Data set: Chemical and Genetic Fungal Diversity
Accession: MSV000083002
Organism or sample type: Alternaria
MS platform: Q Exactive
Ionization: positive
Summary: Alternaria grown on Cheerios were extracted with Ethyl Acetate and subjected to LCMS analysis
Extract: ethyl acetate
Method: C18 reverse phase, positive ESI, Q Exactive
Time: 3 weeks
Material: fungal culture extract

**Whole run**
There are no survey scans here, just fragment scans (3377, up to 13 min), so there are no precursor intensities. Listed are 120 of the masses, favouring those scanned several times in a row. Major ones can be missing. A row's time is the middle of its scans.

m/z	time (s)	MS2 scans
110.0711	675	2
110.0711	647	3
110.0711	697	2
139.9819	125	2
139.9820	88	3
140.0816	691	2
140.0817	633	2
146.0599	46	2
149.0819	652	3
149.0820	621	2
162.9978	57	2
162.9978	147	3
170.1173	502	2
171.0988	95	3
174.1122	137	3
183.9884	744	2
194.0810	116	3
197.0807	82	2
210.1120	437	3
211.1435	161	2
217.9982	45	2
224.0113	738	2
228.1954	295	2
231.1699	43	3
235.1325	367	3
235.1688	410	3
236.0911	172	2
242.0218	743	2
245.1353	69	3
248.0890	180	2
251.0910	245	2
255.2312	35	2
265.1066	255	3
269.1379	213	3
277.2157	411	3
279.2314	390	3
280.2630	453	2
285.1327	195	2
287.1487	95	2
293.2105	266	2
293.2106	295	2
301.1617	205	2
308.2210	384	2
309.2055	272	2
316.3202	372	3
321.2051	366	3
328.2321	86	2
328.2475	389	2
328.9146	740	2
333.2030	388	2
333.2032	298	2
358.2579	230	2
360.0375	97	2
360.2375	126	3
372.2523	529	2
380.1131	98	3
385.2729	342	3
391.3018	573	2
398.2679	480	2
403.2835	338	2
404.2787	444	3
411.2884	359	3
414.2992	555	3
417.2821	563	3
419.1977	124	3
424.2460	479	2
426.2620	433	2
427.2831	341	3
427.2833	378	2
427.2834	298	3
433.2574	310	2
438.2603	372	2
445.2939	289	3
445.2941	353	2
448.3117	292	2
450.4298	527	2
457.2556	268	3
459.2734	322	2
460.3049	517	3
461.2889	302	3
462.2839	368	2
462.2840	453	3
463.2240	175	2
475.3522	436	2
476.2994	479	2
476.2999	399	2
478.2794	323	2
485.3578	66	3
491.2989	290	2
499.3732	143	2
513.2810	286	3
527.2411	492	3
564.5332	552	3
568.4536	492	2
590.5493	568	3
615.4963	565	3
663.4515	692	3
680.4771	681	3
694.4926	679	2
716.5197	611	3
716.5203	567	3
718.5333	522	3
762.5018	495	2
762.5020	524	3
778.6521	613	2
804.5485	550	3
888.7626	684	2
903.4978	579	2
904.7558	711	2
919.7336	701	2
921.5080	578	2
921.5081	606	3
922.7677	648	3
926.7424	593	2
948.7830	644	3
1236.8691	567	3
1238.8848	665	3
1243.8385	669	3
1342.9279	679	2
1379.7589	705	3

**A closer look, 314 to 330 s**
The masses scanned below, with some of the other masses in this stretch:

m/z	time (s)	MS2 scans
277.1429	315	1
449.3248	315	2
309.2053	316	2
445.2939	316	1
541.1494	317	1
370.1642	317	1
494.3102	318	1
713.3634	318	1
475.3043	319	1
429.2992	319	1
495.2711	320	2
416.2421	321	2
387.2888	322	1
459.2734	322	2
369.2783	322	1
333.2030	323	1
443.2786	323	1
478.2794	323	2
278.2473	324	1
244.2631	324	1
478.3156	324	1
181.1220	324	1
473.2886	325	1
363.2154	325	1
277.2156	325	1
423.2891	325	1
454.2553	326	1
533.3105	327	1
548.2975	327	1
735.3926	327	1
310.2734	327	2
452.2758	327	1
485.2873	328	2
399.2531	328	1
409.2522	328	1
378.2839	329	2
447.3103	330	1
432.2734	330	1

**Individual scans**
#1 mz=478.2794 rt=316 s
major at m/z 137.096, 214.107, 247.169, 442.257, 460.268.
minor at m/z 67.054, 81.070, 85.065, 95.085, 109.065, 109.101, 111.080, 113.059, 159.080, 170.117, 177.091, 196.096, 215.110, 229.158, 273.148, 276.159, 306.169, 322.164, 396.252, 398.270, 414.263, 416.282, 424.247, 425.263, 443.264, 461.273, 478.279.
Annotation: The ion is C26H40NO7+.
Peaks: 67.054 = C5H7+ | 81.070 = C6H9+ | 85.065 = C5H9O+ | 95.085 = C7H11+ | 109.065 = C7H9O+ | 109.101 = C8H13+ | 111.080 = C7H11O+ | 113.059 = C6H9O2+ | 137.096 = C9H13O+ | 159.080 = C11H11O+ | 170.117 = C9H16NO2+ | 177.091 = C11H13O2+ | 196.096 = C10H14NO3+ | 214.107 = C10H16NO4+ | 229.158 = C16H21O+ | 247.169 = C16H23O2+ | 273.148 = C17H21O3+ | 276.159 = C16H22NO3+ | 306.169 = C17H24NO4+ | 322.164 = C17H24NO5+ | 396.252 = C25H34NO3+ | 398.270 = C25H36NO3+ | 414.263 = C25H36NO4+ | 424.247 = C26H34NO4+ | 442.257 = C26H36NO5+ | 460.268 = C26H38NO6+ | 478.279 = C26H40NO7+ precursor

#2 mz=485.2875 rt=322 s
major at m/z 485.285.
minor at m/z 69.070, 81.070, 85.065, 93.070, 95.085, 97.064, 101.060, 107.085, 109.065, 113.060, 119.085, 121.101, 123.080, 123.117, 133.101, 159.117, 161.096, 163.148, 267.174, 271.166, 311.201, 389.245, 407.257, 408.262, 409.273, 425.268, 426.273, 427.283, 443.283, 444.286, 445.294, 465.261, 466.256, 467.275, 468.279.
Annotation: C27H42NaO6+; most likely C27H42O6 as [M+Na]+. No structure assigned.
Peaks: 69.070 = C5H9+ | 81.070 = C6H9+ | 85.065 = C5H9O+ | 93.070 = C7H9+ | 95.085 = C7H11+ | 97.064 = C6H9O+ | 101.060 = C5H9O2+ | 107.085 = C8H11+ | 109.065 = C7H9O+ | 113.060 = C6H9O2+ | 119.085 = C9H11+ | 123.080 = C8H11O+ | 123.117 = C9H15+ | 133.101 = C10H13+ | 159.117 = C12H15+ | 161.096 = C11H13O+ | 163.148 = C12H19+ | 267.174 = C19H23O+ | 271.166 = C16H24NaO2+ | 311.201 = C21H27O2+ | 407.257 = C27H35O3+ | 409.273 = C27H37O3+ | 425.268 = C27H37O4+ | 427.283 = C27H39O4+ | 444.286 = C27H40O5+• | 445.294 = C27H41O5+ | 467.275 = C27H40NaO5+ | 485.285 = C27H42NaO6+ precursor

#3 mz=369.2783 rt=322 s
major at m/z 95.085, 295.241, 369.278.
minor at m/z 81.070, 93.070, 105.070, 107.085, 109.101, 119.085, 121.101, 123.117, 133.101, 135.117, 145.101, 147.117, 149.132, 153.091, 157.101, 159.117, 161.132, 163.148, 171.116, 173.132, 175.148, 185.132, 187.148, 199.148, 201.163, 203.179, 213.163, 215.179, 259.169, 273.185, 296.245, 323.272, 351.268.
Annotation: The ion is C25H37O2+.
Peaks: 81.070 = C6H9+ | 93.070 = C7H9+ | 95.085 = C7H11+ | 105.070 = C8H9+ | 107.085 = C8H11+ | 109.101 = C8H13+ | 119.085 = C9H11+ | 123.117 = C9H15+ | 133.101 = C10H13+ | 135.117 = C10H15+ | 145.101 = C11H13+ | 147.117 = C11H15+ | 149.132 = C11H17+ | 153.091 = C9H13O2+ | 157.101 = C12H13+ | 159.117 = C12H15+ | 161.132 = C12H17+ | 163.148 = C12H19+ | 171.116 = C13H15+ | 173.132 = C13H17+ | 175.148 = C13H19+ | 185.132 = C14H17+ | 187.148 = C14H19+ | 199.148 = C15H19+ | 201.163 = C15H21+ | 203.179 = C15H23+ | 213.163 = C16H21+ | 215.179 = C16H23+ | 259.169 = C17H23O2+ | 273.185 = C18H25O2+ | 295.241 = C22H31+ | 323.272 = C24H35+ | 351.268 = C25H35O+ | 369.278 = C25H37O2+ precursor

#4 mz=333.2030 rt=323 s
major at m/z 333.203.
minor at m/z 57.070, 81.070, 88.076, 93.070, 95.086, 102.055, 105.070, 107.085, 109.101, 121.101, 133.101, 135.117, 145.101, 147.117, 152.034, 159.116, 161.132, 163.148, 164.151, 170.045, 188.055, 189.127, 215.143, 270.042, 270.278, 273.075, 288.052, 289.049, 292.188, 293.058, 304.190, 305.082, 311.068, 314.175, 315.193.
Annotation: The ion is C18H30NaO4+. This scan alone may not settle the call.

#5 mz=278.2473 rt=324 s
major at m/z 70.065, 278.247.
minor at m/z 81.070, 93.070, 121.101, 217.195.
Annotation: The ion is C18H32NO+.
Peaks: 70.065 = C4H8N+ | 81.070 = C6H9+ | 93.070 = C7H9+ | 217.195 = C16H25+ | 278.247 = C18H32NO+ precursor

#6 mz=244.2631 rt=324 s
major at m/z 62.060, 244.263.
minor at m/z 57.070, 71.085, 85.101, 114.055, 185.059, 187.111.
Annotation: The ion is C15H34NO+.
Peaks: 57.070 = C4H9+ | 62.060 = C2H8NO+ | 71.085 = C5H11+ | 85.101 = C6H13+ | 244.263 = C15H34NO+ precursor

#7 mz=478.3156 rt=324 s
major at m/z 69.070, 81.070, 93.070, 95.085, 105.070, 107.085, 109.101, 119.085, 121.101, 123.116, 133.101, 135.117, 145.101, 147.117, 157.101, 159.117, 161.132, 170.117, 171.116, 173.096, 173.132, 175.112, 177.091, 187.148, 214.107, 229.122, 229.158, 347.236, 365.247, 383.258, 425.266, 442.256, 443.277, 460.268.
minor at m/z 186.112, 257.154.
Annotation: The ion is C27H44NO6+.
Peaks: 69.070 = C5H9+ | 81.070 = C6H9+ | 93.070 = C7H9+ | 95.085 = C7H11+ | 105.070 = C8H9+ | 107.085 = C8H11+ | 109.101 = C8H13+ | 119.085 = C9H11+ | 123.116 = C9H15+ | 133.101 = C10H13+ | 135.117 = C10H15+ | 145.101 = C11H13+ | 147.117 = C11H15+ | 157.101 = C12H13+ | 159.117 = C12H15+ | 161.132 = C12H17+ | 170.117 = C9H16NO2+ | 171.116 = C13H15+ | 173.096 = C12H13O+ | 173.132 = C13H17+ | 175.112 = C12H15O+ | 177.091 = C11H13O2+ | 186.112 = C9H16NO3+ | 187.148 = C14H19+ | 214.107 = C10H16NO4+ | 229.122 = C15H17O2+ | 229.158 = C16H21O+ | 257.154 = C17H21O2+ | 347.236 = C25H31O+ | 365.247 = C25H33O2+ | 383.258 = C25H35O3+ | 443.277 = C27H39O5+

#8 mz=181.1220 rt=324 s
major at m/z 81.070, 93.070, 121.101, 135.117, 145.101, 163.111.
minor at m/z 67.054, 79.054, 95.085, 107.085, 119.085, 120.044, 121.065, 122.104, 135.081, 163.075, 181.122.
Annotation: C11H17O2+; most likely C11H16O2 as [M+H]+. No structure assigned.
Peaks: 67.054 = C5H7+ | 79.054 = C6H7+ | 81.070 = C6H9+ | 93.070 = C7H9+ | 95.085 = C7H11+ | 107.085 = C8H11+ | 119.085 = C9H11+ | 121.065 = C8H9O+ | 135.081 = C9H11O+ | 135.117 = C10H15+ | 145.101 = C11H13+ | 163.111 = C11H15O+ | 181.122 = C11H17O2+ precursor

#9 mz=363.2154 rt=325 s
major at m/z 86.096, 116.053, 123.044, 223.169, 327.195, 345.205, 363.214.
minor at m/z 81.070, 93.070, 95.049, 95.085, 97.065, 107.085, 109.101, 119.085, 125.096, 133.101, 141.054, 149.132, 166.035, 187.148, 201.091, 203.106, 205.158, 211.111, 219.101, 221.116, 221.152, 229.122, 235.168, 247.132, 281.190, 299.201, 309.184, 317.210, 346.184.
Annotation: Neutral losses: H2O to 345.205, 2 H2O to 327.195, 3 H2O to 309.184, CH2O2 + H2O to 299.201. Small ions: 149.132 C11H17+, 141.054 C7H9O3+, 133.101 C10H13+, 125.096 C8H13O+, 123.044 C7H7O2+, 119.085 C9H11+, 109.101 C8H13+, 107.085 C8H11+, 97.065 C6H9O+, 95.085 C7H11+, 95.049 C6H7O+, 93.070 C7H9+, 86.096 C5H12N+, 81.070 C6H9+. Possible markers: 86.096 (leucine or isoleucine immonium).

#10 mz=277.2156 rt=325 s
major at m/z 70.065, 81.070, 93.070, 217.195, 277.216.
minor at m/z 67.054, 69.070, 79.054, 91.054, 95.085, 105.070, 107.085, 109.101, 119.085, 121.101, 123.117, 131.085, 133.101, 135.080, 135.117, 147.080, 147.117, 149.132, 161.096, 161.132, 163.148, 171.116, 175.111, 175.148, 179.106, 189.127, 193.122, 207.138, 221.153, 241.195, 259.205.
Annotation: Neutral losses: H2O to 259.205, 2 H2O to 241.195, C2H4O2 to 217.195. Small ions: 163.148 C12H19+, 161.132 C12H17+, 149.132 C11H17+, 147.117 C11H15+, 135.117 C10H15+, 135.080 C9H11O+, 133.101 C10H13+, 131.085 C10H11+, 123.117 C9H15+, 119.085 C9H11+, 109.101 C8H13+, 107.085 C8H11+, 105.070 C8H9+, 95.085 C7H11+, 93.070 C7H9+, 91.054 C7H7+, 81.070 C6H9+, 79.054 C6H7+, 70.065 C4H8N+, 69.070 C5H9+, 67.054 C5H7+. Possible markers: 70.065 (proline immonium).

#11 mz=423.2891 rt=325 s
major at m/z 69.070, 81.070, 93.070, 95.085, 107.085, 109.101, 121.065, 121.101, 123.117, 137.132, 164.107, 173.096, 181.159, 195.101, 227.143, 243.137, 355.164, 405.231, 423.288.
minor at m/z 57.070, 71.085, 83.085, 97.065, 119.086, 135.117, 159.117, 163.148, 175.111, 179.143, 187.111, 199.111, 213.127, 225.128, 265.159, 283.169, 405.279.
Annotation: Ion formula probably C28H39O3+.
Peaks: 57.070 = C4H9+ | 69.070 = C5H9+ | 71.085 = C5H11+ | 81.070 = C6H9+ | 83.085 = C6H11+ | 93.070 = C7H9+ | 95.085 = C7H11+ | 97.065 = C6H9O+ | 107.085 = C8H11+ | 109.101 = C8H13+ | 119.086 = C9H11+ | 121.065 = C8H9O+ | 123.117 = C9H15+ | 135.117 = C10H15+ | 137.132 = C10H17+ | 159.117 = C12H15+ | 163.148 = C12H19+ | 173.096 = C12H13O+ | 175.111 = C12H15O+ | 179.143 = C12H19O+ | 181.159 = C12H21O+ | 187.111 = C13H15O+ | 195.101 = C11H15O3+ | 199.111 = C14H15O+ | 213.127 = C15H17O+ | 225.128 = C16H17O+ | 227.143 = C16H19O+ | 243.137 = C16H19O2+ | 265.159 = C19H21O+ | 283.169 = C19H23O2+ | 405.279 = C28H37O2+ | 423.288 = C28H39O3+ precursor

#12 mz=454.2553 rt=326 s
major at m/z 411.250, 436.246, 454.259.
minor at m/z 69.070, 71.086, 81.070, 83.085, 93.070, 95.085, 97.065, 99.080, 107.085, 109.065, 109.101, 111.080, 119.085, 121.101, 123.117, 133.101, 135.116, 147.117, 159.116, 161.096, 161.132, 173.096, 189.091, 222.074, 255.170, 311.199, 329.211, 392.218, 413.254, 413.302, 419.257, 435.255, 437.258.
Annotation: Neutral losses: HNCO to 411.250. Formula candidates: C20H41NO8P+ 0.71; C25H37NNaO5+ 0.22. The first would be C20H40NO8P as [M+H]+. Under C20H41NO8P+: fragments: 436.246 C20H39NO7P+, 411.250 C19H40O7P+, 392.218 C18H35NO6P+, 189.091 C12H13O2+, 173.096 C12H13O+, 161.132 C12H17+, 161.096 C11H13O+, 159.116 C12H15+, 147.117 C11H15+, 135.116 C10H15+, 133.101 C10H13+, 123.117 C9H15+, 119.085 C9H11+, 111.080 C7H11O+, 109.101 C8H13+, 109.065 C7H9O+, 107.085 C8H11+, 99.080 C6H11O+, 97.065 C6H9O+, 95.085 C7H11+, 93.070 C7H9+, 83.085 C6H11+, 81.070 C6H9+, 71.086 C5H11+, 69.070 C5H9+.

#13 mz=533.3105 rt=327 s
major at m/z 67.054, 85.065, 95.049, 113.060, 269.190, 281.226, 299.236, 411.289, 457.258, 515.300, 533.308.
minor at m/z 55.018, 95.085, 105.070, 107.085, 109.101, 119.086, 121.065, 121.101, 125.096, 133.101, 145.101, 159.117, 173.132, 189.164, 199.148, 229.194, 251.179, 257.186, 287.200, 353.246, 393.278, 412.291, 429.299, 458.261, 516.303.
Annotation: C30H45O8+; most likely C30H44O8 as [M+H]+. No structure assigned.
Peaks: 55.018 = C3H3O+ | 67.054 = C5H7+ | 85.065 = C5H9O+ | 95.049 = C6H7O+ | 95.085 = C7H11+ | 105.070 = C8H9+ | 107.085 = C8H11+ | 109.101 = C8H13+ | 113.060 = C6H9O2+ | 119.086 = C9H11+ | 121.065 = C8H9O+ | 125.096 = C8H13O+ | 133.101 = C10H13+ | 145.101 = C11H13+ | 159.117 = C12H15+ | 173.132 = C13H17+ | 189.164 = C14H21+ | 199.148 = C15H19+ | 229.194 = C17H25+ | 251.179 = C19H23+ | 269.190 = C19H25O+ | 281.226 = C21H29+ | 287.200 = C19H27O2+ | 299.236 = C21H31O+ | 353.246 = C24H33O2+ | 393.278 = C27H37O2+ | 411.289 = C27H39O3+ | 429.299 = C27H41O4+ | 457.258 = C27H37O6+ | 515.300 = C30H43O7+ | 533.308 = C30H45O8+ precursor

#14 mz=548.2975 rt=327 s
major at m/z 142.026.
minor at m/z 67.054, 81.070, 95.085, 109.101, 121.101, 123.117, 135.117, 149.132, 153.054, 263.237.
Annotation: Tentatively AKML D, CC1CCCC=CCCCCCCCCC(O)C(O)C2OC2C(OP(=O)(O)OCCN)CC=CC(=O)O1 (C26H46NO9P, [M+H]+).
Chance of each structure for C26H46NO9P [M+H]+: 67% AKML D, CC1CCCC=CCCCCCCCCC(O)C(O)C2OC2C(OP(=O)(O)OCCN)CC=CC(=O)O1 | 33% something else
Peaks: 67.054 = C5H7+ | 81.070 = C6H9+ | 95.085 = C7H11+ | 109.101 = C8H13+ | 123.117 = C9H15+ | 135.117 = C10H15+ | 142.026 = C2H9NO4P+ | 149.132 = C11H17+ | 153.054 = C8H9O3+ | 263.237 = C18H31O+

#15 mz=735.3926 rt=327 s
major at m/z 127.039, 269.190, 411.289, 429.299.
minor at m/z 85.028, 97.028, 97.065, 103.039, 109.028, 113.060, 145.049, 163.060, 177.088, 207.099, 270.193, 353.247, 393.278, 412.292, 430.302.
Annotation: C39H59O13+; most likely C39H58O13 as [M+H]+. No structure assigned.
Peaks: 85.028 = C4H5O2+ | 97.028 = C5H5O2+ | 97.065 = C6H9O+ | 103.039 = C4H7O3+ | 109.028 = C6H5O2+ | 113.060 = C6H9O2+ | 127.039 = C6H7O3+ | 145.049 = C6H9O4+ | 163.060 = C6H11O5+ | 269.190 = C19H25O+ | 353.247 = C24H33O2+ | 393.278 = C27H37O2+ | 411.289 = C27H39O3+ | 429.299 = C27H41O4+

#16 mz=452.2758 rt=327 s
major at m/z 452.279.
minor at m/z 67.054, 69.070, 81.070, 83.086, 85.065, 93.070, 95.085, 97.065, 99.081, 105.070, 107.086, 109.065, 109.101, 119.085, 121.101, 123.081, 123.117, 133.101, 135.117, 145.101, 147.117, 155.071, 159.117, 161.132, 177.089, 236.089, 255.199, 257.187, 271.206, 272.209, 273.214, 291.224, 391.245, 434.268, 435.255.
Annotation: Small ions: 161.132 C12H17+, 159.117 C12H15+, 155.071 C8H11O3+, 147.117 C11H15+, 145.101 C11H13+, 135.117 C10H15+, 133.101 C10H13+, 123.117 C9H15+, 123.081 C8H11O+, 119.085 C9H11+, 109.101 C8H13+, 109.065 C7H9O+, 107.086 C8H11+, 105.070 C8H9+, 99.081 C6H11O+, 97.065 C6H9O+, 95.085 C7H11+, 93.070 C7H9+, 85.065 C5H9O+, 83.086 C6H11+, 81.070 C6H9+, 69.070 C5H9+, 67.054 C5H7+.

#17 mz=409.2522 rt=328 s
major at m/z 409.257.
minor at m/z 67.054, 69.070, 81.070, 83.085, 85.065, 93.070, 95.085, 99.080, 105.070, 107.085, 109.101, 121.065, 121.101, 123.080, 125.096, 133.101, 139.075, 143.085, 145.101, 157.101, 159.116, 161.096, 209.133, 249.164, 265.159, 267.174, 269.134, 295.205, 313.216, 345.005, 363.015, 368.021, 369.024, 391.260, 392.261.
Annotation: Small ions: 159.116 C12H15+, 157.101 C12H13+, 145.101 C11H13+, 143.085 C11H11+, 139.075 C8H11O2+, 133.101 C10H13+, 125.096 C8H13O+, 123.080 C8H11O+, 121.065 C8H9O+, 109.101 C8H13+, 107.085 C8H11+, 105.070 C8H9+, 99.080 C6H11O+, 95.085 C7H11+, 93.070 C7H9+, 85.065 C5H9O+, 83.085 C6H11+, 81.070 C6H9+, 69.070 C5H9+, 67.054 C5H7+.

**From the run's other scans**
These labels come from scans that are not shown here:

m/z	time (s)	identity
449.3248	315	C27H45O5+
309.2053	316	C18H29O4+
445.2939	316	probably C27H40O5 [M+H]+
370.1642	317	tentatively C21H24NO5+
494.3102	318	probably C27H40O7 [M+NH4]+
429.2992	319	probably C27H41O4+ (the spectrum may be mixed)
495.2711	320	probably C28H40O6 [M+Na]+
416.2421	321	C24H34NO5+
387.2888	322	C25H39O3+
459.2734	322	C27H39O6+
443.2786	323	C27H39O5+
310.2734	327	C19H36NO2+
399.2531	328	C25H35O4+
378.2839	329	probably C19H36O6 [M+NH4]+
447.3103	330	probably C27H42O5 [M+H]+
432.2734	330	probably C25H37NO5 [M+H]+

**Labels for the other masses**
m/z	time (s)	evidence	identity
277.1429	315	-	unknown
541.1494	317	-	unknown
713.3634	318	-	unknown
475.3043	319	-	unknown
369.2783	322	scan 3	C25H37O2+
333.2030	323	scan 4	probably C18H30NaO4+
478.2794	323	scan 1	C26H40NO7+
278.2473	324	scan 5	C18H32NO+
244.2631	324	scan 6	C15H34NO+
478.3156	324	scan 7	C27H44NO6+
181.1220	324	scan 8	probably C11H16O2 [M+H]+
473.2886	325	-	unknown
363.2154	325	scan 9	unknown
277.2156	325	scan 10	unknown
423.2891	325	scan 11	tentatively C28H39O3+
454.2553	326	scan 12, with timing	probably [M+Na]+ of the molecule that gives 432.2734 (C25H37NO5)
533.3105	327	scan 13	probably C30H44O8 [M+H]+
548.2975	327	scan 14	tentatively AKML D, C26H46NO9P [M+H]+
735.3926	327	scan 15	probably C39H58O13 [M+H]+
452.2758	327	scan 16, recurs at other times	unknown (perhaps background, or a peak's tail)
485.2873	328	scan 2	probably C27H42O6 [M+Na]+
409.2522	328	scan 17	unknown

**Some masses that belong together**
- At 330 s, 2 masses probably come from one molecule, C25H37NO5: 432.2734 [M+H]+ and 454.2553 [M+Na]+.